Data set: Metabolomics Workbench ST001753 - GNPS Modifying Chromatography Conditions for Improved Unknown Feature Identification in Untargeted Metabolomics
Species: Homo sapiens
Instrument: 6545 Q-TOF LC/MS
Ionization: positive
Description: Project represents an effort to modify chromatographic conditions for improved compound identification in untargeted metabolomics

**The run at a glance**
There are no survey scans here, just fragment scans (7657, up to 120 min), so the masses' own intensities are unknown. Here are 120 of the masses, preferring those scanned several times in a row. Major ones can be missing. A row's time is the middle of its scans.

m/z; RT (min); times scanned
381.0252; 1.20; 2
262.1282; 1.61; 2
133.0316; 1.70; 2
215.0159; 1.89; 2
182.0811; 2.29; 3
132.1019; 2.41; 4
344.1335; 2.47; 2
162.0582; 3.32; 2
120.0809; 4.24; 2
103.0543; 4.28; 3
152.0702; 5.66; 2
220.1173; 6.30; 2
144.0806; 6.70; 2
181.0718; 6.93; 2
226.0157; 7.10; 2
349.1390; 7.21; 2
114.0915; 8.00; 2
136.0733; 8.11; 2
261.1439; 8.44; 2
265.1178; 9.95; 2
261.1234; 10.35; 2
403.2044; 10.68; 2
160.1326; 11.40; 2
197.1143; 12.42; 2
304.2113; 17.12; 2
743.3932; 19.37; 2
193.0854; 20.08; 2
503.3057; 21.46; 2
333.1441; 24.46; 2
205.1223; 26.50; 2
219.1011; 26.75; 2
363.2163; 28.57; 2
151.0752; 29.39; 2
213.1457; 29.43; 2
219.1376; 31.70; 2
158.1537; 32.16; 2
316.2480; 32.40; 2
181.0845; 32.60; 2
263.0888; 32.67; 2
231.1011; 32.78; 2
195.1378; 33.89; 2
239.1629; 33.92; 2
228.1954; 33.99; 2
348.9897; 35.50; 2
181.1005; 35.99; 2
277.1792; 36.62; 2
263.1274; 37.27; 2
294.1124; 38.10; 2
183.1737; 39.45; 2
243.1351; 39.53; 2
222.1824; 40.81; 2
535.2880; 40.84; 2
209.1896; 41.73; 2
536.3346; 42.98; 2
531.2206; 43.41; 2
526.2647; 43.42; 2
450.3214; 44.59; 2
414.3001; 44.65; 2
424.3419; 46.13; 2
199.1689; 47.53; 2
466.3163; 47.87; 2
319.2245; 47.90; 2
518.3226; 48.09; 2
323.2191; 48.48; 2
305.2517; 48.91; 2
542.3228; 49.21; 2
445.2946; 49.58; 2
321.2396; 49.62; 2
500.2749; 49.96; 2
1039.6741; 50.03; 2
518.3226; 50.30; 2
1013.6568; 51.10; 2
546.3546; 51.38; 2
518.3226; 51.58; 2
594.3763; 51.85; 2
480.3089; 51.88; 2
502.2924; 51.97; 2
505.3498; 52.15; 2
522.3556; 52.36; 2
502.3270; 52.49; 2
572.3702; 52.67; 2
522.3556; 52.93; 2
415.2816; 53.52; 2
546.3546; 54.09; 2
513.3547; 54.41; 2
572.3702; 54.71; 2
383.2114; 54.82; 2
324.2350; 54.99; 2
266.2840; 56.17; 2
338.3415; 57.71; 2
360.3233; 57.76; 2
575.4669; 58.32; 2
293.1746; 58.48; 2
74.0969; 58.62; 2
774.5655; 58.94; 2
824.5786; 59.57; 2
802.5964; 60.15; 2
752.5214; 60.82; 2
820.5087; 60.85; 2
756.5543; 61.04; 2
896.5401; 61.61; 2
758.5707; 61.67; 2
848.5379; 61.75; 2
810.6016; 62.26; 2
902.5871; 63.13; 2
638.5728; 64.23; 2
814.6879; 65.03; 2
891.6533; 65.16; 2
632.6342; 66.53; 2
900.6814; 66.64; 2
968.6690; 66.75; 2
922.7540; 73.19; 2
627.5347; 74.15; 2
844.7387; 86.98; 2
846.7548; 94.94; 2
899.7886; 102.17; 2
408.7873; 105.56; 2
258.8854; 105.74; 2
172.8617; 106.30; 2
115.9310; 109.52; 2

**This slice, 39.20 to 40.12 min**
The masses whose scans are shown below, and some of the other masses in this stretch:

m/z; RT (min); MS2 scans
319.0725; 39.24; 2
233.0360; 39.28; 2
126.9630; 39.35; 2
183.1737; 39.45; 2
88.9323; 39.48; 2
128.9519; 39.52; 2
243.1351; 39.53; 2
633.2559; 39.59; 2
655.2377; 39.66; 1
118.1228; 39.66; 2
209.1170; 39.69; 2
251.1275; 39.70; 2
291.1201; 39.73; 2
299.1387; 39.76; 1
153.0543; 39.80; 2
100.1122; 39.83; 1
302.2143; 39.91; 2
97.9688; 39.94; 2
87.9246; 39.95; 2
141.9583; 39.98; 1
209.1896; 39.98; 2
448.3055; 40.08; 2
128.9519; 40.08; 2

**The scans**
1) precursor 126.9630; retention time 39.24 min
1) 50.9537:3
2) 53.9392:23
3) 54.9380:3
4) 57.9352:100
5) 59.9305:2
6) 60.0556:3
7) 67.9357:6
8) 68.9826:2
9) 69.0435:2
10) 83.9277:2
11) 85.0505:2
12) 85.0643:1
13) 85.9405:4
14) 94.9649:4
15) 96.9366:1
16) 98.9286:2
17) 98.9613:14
Likely inorganic or metal-containing ion. Confidence 0.80.

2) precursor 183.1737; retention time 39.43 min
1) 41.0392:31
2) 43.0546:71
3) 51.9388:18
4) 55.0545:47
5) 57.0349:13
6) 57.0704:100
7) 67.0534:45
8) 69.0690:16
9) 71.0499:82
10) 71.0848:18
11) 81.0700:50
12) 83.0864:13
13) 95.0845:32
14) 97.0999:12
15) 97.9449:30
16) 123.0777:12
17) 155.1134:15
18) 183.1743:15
[M+H-H2O]+ of C12H24O2; a weak lead is Dodecanoic acid, CCCCCCCCCCCC(=O)O or something close to it. Confidence 0.70.
Annotated peaks:
- m/z 183.1743 C12H23O+ precursor
- m/z 95.0845 C7H11+ (C5H12O lost)
- m/z 81.0700 C6H9+
- m/z 71.0848 C5H11+
- m/z 71.0499 C4H7O+
- m/z 69.0690 C5H9+
- m/z 67.0534 C5H7+
- m/z 57.0704 C4H9+
- m/z 55.0545 C4H7+
- m/z 43.0546 C3H7+
- m/z 41.0392 C3H5+

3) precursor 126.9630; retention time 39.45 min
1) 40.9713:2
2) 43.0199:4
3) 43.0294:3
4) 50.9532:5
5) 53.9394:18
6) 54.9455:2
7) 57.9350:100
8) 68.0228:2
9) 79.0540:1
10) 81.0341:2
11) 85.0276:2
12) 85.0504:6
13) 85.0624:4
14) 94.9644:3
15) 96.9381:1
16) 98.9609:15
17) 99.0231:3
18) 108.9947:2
Likely inorganic or metal-containing ion. Confidence 0.80.

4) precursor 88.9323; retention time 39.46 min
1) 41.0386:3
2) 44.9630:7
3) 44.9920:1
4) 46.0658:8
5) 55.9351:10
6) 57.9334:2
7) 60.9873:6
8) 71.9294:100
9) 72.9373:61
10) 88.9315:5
Likely inorganic or metal-containing ion. Confidence 0.80.

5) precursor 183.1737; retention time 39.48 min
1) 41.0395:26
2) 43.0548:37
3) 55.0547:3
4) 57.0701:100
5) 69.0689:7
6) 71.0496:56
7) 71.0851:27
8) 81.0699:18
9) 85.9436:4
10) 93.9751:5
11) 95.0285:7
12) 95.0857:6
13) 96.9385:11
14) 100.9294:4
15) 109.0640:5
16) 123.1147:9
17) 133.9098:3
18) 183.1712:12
[M+H-H2O]+ of C12H24O2; a weak lead is Dodecanoic acid, CCCCCCCCCCCC(=O)O or something close to it. Confidence 0.70.
Annotated peaks:
- m/z 95.0857 C7H11+ (C5H12O lost)
- m/z 81.0699 C6H9+
- m/z 71.0851 C5H11+
- m/z 71.0496 C4H7O+
- m/z 69.0689 C5H9+
- m/z 57.0701 C4H9+
- m/z 43.0548 C3H7+

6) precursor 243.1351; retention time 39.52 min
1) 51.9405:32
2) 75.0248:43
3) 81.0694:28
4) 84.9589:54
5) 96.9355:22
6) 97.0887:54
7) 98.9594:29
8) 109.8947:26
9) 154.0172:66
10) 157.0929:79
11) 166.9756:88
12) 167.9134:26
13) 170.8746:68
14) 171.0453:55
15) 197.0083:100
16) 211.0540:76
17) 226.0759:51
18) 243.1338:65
Tentative composition C14H20NaO2+. A better scan would help confirm this. Much of the strong signal is not assigned to this ion.

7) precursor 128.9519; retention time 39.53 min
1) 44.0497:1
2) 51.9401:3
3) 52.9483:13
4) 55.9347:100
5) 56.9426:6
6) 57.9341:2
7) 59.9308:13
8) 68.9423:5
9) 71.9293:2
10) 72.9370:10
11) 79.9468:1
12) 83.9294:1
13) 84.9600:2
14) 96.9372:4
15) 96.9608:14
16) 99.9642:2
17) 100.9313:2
Likely inorganic or metal-containing ion. Confidence 0.80.

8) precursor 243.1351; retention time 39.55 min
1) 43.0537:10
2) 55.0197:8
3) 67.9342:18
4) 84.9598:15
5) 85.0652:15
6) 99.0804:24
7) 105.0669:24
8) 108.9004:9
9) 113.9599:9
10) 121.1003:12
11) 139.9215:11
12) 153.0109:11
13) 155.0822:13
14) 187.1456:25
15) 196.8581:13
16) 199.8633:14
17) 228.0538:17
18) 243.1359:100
Tentative composition C14H20NaO2+.

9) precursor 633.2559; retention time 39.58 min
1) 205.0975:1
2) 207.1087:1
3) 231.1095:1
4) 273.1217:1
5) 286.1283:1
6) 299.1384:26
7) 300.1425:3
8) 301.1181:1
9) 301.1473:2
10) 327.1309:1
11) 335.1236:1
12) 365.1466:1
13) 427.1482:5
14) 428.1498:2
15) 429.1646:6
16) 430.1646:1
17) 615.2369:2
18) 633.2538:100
Tentative composition C33H37N4O9+. Confidence 0.66.
Annotated peaks:
- m/z 633.2538 C33H37N4O9+ precursor
- m/z 430.1646 C26H24NO5+
- m/z 429.1646 C22H25N2O7+
- m/z 427.1482 C22H23N2O7+
- m/z 301.1181 C16H17N2O4+
- m/z 299.1384 C17H19N2O3+

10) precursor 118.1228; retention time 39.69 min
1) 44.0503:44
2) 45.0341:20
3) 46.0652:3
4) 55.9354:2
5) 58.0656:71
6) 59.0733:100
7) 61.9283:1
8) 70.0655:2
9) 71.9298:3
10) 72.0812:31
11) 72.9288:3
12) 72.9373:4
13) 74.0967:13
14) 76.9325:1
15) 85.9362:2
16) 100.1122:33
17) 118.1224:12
Likely N,N-Diethylethanolamine, CCN(CC)CCO (C6H15NO, [M+H]+). Confidence 0.80. Class: Organonitrogen compounds.
Ranked candidates for C6H15NO [M+H]+:
- N,N-Diethylethanolamine, CCN(CC)CCO 0.80
- other 0.20
Annotated peaks:
- m/z 118.1224 C6H16NO+ precursor
- m/z 100.1122 C6H14N+ (H2O lost)
- m/z 74.0967 C4H12N+ (C2H4O lost)
- m/z 72.0812 C4H10N+ (C2H6O lost)
- m/z 58.0656 C3H8N+ (C3H8O lost)
- m/z 45.0341 C2H5O+ (C4H11N lost)
- m/z 44.0503 C2H6N+ (C4H10O lost)

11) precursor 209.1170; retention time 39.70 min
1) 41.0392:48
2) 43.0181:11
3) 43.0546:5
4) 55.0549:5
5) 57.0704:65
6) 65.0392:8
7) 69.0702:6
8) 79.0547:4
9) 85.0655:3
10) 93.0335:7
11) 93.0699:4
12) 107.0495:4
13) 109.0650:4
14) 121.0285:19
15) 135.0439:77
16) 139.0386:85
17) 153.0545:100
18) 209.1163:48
Composition C12H17O3+; not identified further. Confidence 0.99.
Annotated peaks:
- m/z 209.1163 C12H17O3+ precursor
- m/z 153.0545 C8H9O3+ (C4H8 lost)
- m/z 139.0386 C7H7O3+ (C5H10 lost)
- m/z 135.0439 C8H7O2+ (C4H10O lost)
- m/z 121.0285 C7H5O2+ (C5H12O lost)
- m/z 109.0650 C7H9O+
- m/z 93.0335 C6H5O+
- m/z 79.0547 C6H7+
- m/z 69.0702 C5H9+
- m/z 65.0392 C5H5+
- m/z 57.0704 C4H9+
- m/z 55.0549 C4H7+
- m/z 43.0546 C3H7+
- m/z 43.0181 C2H3O+
- m/z 41.0392 C3H5+

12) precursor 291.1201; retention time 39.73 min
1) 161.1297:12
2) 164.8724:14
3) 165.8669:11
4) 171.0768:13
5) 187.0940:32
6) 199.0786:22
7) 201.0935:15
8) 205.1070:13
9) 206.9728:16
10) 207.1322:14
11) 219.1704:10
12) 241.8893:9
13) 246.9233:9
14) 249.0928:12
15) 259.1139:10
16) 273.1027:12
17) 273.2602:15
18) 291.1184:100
Tentative composition C14H20NaO5+.

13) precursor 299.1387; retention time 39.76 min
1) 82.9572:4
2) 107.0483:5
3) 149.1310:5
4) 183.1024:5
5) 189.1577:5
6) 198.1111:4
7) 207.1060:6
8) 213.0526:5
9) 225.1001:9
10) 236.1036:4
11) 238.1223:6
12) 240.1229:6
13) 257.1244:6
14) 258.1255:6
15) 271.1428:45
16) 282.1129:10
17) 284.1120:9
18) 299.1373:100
Composition C17H19N2O3+; not identified further. Confidence 0.93.
Annotated peaks:
- m/z 299.1373 C17H19N2O3+ precursor
- m/z 282.1129 C17H16NO3+ (NH3 lost)
- m/z 271.1428 C16H19N2O2+ (CO lost)
- m/z 258.1255 C16H18O3+•
- m/z 238.1223 C16H16NO+ (CH3NO2 lost)
- m/z 107.0483 C7H7O+

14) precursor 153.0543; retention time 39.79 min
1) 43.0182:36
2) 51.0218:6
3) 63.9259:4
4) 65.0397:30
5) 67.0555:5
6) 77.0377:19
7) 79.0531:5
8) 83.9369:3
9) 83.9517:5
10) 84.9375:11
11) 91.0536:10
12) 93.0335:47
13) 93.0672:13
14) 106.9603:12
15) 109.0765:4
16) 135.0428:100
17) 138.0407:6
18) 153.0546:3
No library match. Candidate ion formulas, none certain: C8H9O3+, score 0.91. If right, neutral C8H8O3, [M+H]+. Under C8H9O3+: assigned ions: 135.0428 C8H7O2+, 93.0335 C6H5O+, 91.0536 C7H7+, 79.0531 C6H7+, 77.0377 C6H5+, 43.0182 C2H3O+. Precursor loses H2O to 135.0428, C2H4O2 to 93.0335.

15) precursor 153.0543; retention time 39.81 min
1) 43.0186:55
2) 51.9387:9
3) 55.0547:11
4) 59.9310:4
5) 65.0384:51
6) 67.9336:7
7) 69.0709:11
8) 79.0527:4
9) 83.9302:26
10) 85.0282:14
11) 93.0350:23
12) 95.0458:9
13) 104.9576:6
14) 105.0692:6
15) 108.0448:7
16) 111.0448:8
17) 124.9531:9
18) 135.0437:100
Tentative composition C8H9O3+. The call may need more than this one scan. Confidence 0.59.
Ranked candidates for C8H8O3 [M+H]+:
- 2',3'-Dihydroxyacetophenone, CC(=O)c1cccc(O)c1O 0.12
- 3',4'-Dihydroxyacetophenone, CC(=O)c1ccc(O)c(O)c1 0.05
- other 0.83
Annotated peaks:
- m/z 135.0437 C8H7O2+ (H2O lost)
- m/z 111.0448 C6H7O2+ (C2H2O lost)
- m/z 85.0282 C4H5O2+ (C4H4O lost)
- m/z 65.0384 C5H5+ (C3H4O3 lost)
- m/z 55.0547 C4H7+ (C4H2O3 lost)
- m/z 43.0186 C2H3O+

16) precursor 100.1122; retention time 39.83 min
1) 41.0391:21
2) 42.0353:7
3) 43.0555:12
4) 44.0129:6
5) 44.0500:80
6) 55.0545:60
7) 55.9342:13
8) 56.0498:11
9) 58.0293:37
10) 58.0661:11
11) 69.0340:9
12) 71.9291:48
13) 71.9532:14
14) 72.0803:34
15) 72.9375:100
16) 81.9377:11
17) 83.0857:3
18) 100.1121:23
Likely formula C6H13N ([M+H]+, ion C6H14N+).

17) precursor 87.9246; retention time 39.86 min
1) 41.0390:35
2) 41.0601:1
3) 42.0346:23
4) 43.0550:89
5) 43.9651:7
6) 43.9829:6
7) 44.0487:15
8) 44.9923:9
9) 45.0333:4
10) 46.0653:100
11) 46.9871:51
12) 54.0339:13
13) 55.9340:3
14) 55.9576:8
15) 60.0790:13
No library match. Formula: undetermined.

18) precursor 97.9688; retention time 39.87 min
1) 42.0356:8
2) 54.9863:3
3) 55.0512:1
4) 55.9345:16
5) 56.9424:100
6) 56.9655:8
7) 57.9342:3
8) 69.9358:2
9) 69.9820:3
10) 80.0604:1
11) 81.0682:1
Likely inorganic or metal-containing ion. Confidence 0.80.

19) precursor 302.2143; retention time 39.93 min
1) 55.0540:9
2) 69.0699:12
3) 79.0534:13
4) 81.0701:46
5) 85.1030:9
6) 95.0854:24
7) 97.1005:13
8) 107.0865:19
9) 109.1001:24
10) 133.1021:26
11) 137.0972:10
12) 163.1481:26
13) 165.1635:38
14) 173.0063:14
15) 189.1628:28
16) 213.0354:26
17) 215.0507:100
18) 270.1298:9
Tentative composition C16H32NO2S+. A better scan would help confirm this. Confidence 0.76.
Annotated peaks:
- m/z 189.1628 C14H21+
- m/z 165.1635 C12H21+
- m/z 163.1481 C12H19+
- m/z 109.1001 C8H13+
- m/z 97.1005 C7H13+
- m/z 95.0854 C7H11+
- m/z 81.0701 C6H9+
- m/z 79.0534 C6H7+
- m/z 69.0699 C5H9+
- m/z 55.0540 C4H7+

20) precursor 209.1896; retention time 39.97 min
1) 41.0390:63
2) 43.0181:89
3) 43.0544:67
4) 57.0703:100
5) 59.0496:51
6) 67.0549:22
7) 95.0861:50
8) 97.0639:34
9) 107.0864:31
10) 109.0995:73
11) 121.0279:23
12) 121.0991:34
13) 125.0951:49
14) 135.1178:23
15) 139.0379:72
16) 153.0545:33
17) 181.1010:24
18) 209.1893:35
Composition C14H25O+; not identified further. Confidence 1.00.
Ranked candidates for C14H26O2 [M+H-H2O]+:
- 2,4,7,9-Tetramethyl-5-decyne-4,7-diol, CC(C)CC(C)(O)C#CC(C)(O)CC(C)C 0.22
- other 0.78
Annotated peaks:
- m/z 209.1893 C14H25O+ precursor
- m/z 125.0951 C8H13O+ (C6H12 lost)
- m/z 97.0639 C6H9O+
- m/z 95.0861 C7H11+
- m/z 67.0549 C5H7+
- m/z 59.0496 C3H7O+
- m/z 57.0703 C4H9+
- m/z 43.0544 C3H7+
- m/z 43.0181 C2H3O+
- m/z 41.0390 C3H5+

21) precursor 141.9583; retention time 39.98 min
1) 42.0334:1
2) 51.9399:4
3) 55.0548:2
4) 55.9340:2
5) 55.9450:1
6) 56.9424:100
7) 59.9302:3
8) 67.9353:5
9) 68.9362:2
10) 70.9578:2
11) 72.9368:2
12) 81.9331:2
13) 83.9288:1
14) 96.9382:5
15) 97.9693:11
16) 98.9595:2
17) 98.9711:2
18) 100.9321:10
Likely inorganic or metal-containing ion. Confidence 0.80.

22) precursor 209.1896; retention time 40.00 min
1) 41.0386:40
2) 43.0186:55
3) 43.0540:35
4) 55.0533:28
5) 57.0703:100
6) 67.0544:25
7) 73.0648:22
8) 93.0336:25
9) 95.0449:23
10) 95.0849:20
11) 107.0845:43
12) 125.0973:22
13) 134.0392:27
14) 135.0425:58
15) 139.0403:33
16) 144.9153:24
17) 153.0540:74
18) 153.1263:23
Likely formula C14H24O ([M+H]+, ion C14H25O+).

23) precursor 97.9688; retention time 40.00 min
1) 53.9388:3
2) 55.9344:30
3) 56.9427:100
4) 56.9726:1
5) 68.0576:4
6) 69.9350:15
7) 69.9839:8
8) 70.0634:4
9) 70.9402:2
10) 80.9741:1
Likely inorganic or metal-containing ion. Confidence 0.80.

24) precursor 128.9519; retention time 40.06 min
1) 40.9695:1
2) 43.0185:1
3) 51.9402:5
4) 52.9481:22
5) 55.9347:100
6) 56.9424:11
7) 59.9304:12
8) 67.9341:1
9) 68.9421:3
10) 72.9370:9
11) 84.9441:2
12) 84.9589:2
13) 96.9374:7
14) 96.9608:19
Likely inorganic or metal-containing ion. Confidence 0.80.

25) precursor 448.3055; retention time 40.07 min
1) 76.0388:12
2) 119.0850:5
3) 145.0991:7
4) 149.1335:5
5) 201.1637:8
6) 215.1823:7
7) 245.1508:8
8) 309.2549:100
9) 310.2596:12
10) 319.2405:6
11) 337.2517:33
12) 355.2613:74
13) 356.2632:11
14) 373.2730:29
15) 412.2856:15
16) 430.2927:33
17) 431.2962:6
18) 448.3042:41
Likely formula C26H41NO5 ([M+H]+, ion C26H42NO5+). Confidence 0.89. Class: Steroids and steroid derivatives.
Ranked candidates for C26H41NO5 [M+H]+:
- CC(CCC(=O)NCC(=O)O)C1CCC2C3CCC4CC(O)CCC4(C)C3CC(=O)C12C (in silico) 0.16
- other 0.84
Annotated peaks:
- m/z 448.3042 C26H42NO5+ precursor
- m/z 430.2927 C26H40NO4+ (H2O lost)
- m/z 412.2856 C26H38NO3+ (2 H2O lost)
- m/z 373.2730 C24H37O3+ (C2H5NO2 lost)
- m/z 355.2613 C24H35O2+ (C2H7NO3 lost)
- m/z 337.2517 C24H33O+
- m/z 319.2405 C24H31+
- m/z 201.1637 C15H21+
- m/z 119.0850 C9H11+
- m/z 76.0388 C2H6NO2+

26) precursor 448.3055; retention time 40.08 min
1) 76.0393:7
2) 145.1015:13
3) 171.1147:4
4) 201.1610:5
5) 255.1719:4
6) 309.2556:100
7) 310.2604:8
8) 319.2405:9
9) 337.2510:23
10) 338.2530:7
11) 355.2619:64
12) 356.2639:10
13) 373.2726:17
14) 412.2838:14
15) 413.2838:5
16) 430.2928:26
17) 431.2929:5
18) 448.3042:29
Likely formula C26H41NO5 ([M+H]+, ion C26H42NO5+). Confidence 0.89.
Ranked candidates for C26H41NO5 [M+H]+:
- CC(CCC(=O)NCC(=O)O)C1CCC2C3CCC4CC(O)CCC4(C)C3CC(=O)C12C (in silico) 0.16
- other 0.84
Annotated peaks:
- m/z 448.3042 C26H42NO5+ precursor
- m/z 430.2928 C26H40NO4+ (H2O lost)
- m/z 412.2838 C26H38NO3+ (2 H2O lost)
- m/z 373.2726 C24H37O3+ (C2H5NO2 lost)
- m/z 355.2619 C24H35O2+ (C2H7NO3 lost)
- m/z 337.2510 C24H33O+
- m/z 319.2405 C24H31+
- m/z 309.2556 C23H33+
- m/z 145.1015 C11H13+
- m/z 76.0393 C2H6NO2+

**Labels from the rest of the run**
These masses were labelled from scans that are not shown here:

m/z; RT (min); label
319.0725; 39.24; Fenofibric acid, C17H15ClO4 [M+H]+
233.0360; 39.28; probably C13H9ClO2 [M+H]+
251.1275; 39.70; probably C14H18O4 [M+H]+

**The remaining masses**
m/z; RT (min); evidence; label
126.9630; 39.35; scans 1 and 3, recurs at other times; probably an inorganic or metal-containing ion (perhaps background, or a peak's tail)
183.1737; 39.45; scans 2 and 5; tentatively Dodecanoic acid or an isomer, C12H24O2 [M+H-H2O]+
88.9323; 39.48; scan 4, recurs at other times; probably an inorganic or metal-containing ion (perhaps background, or a peak's tail)
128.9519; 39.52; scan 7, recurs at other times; probably an inorganic or metal-containing ion (perhaps background, or a peak's tail)
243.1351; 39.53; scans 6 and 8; tentatively C14H20NaO2+ (the spectrum may be mixed)
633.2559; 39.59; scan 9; tentatively C33H37N4O9+
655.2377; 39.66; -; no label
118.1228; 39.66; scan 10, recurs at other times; likely N,N-Diethylethanolamine, C6H15NO [M+H]+, usually a lab contaminant (perhaps background, or a peak's tail)
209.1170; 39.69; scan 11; C12H17O3+
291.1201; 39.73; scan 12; tentatively C14H20NaO5+
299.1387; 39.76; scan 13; C17H19N2O3+
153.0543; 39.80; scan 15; tentatively C8H9O3+
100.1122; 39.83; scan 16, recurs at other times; probably C6H13N [M+H]+ (perhaps background, or a peak's tail)
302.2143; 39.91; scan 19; tentatively C16H32NO2S+
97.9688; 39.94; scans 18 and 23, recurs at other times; probably an inorganic or metal-containing ion (perhaps background, or a peak's tail)
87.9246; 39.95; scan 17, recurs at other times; no label (perhaps background, or a peak's tail)
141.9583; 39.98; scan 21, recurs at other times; probably an inorganic or metal-containing ion (perhaps background, or a peak's tail)
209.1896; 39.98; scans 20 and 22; probably C14H24O [M+H]+
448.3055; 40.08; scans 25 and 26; probably C26H41NO5 [M+H]+
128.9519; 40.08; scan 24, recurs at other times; probably an inorganic or metal-containing ion (perhaps background, or a peak's tail)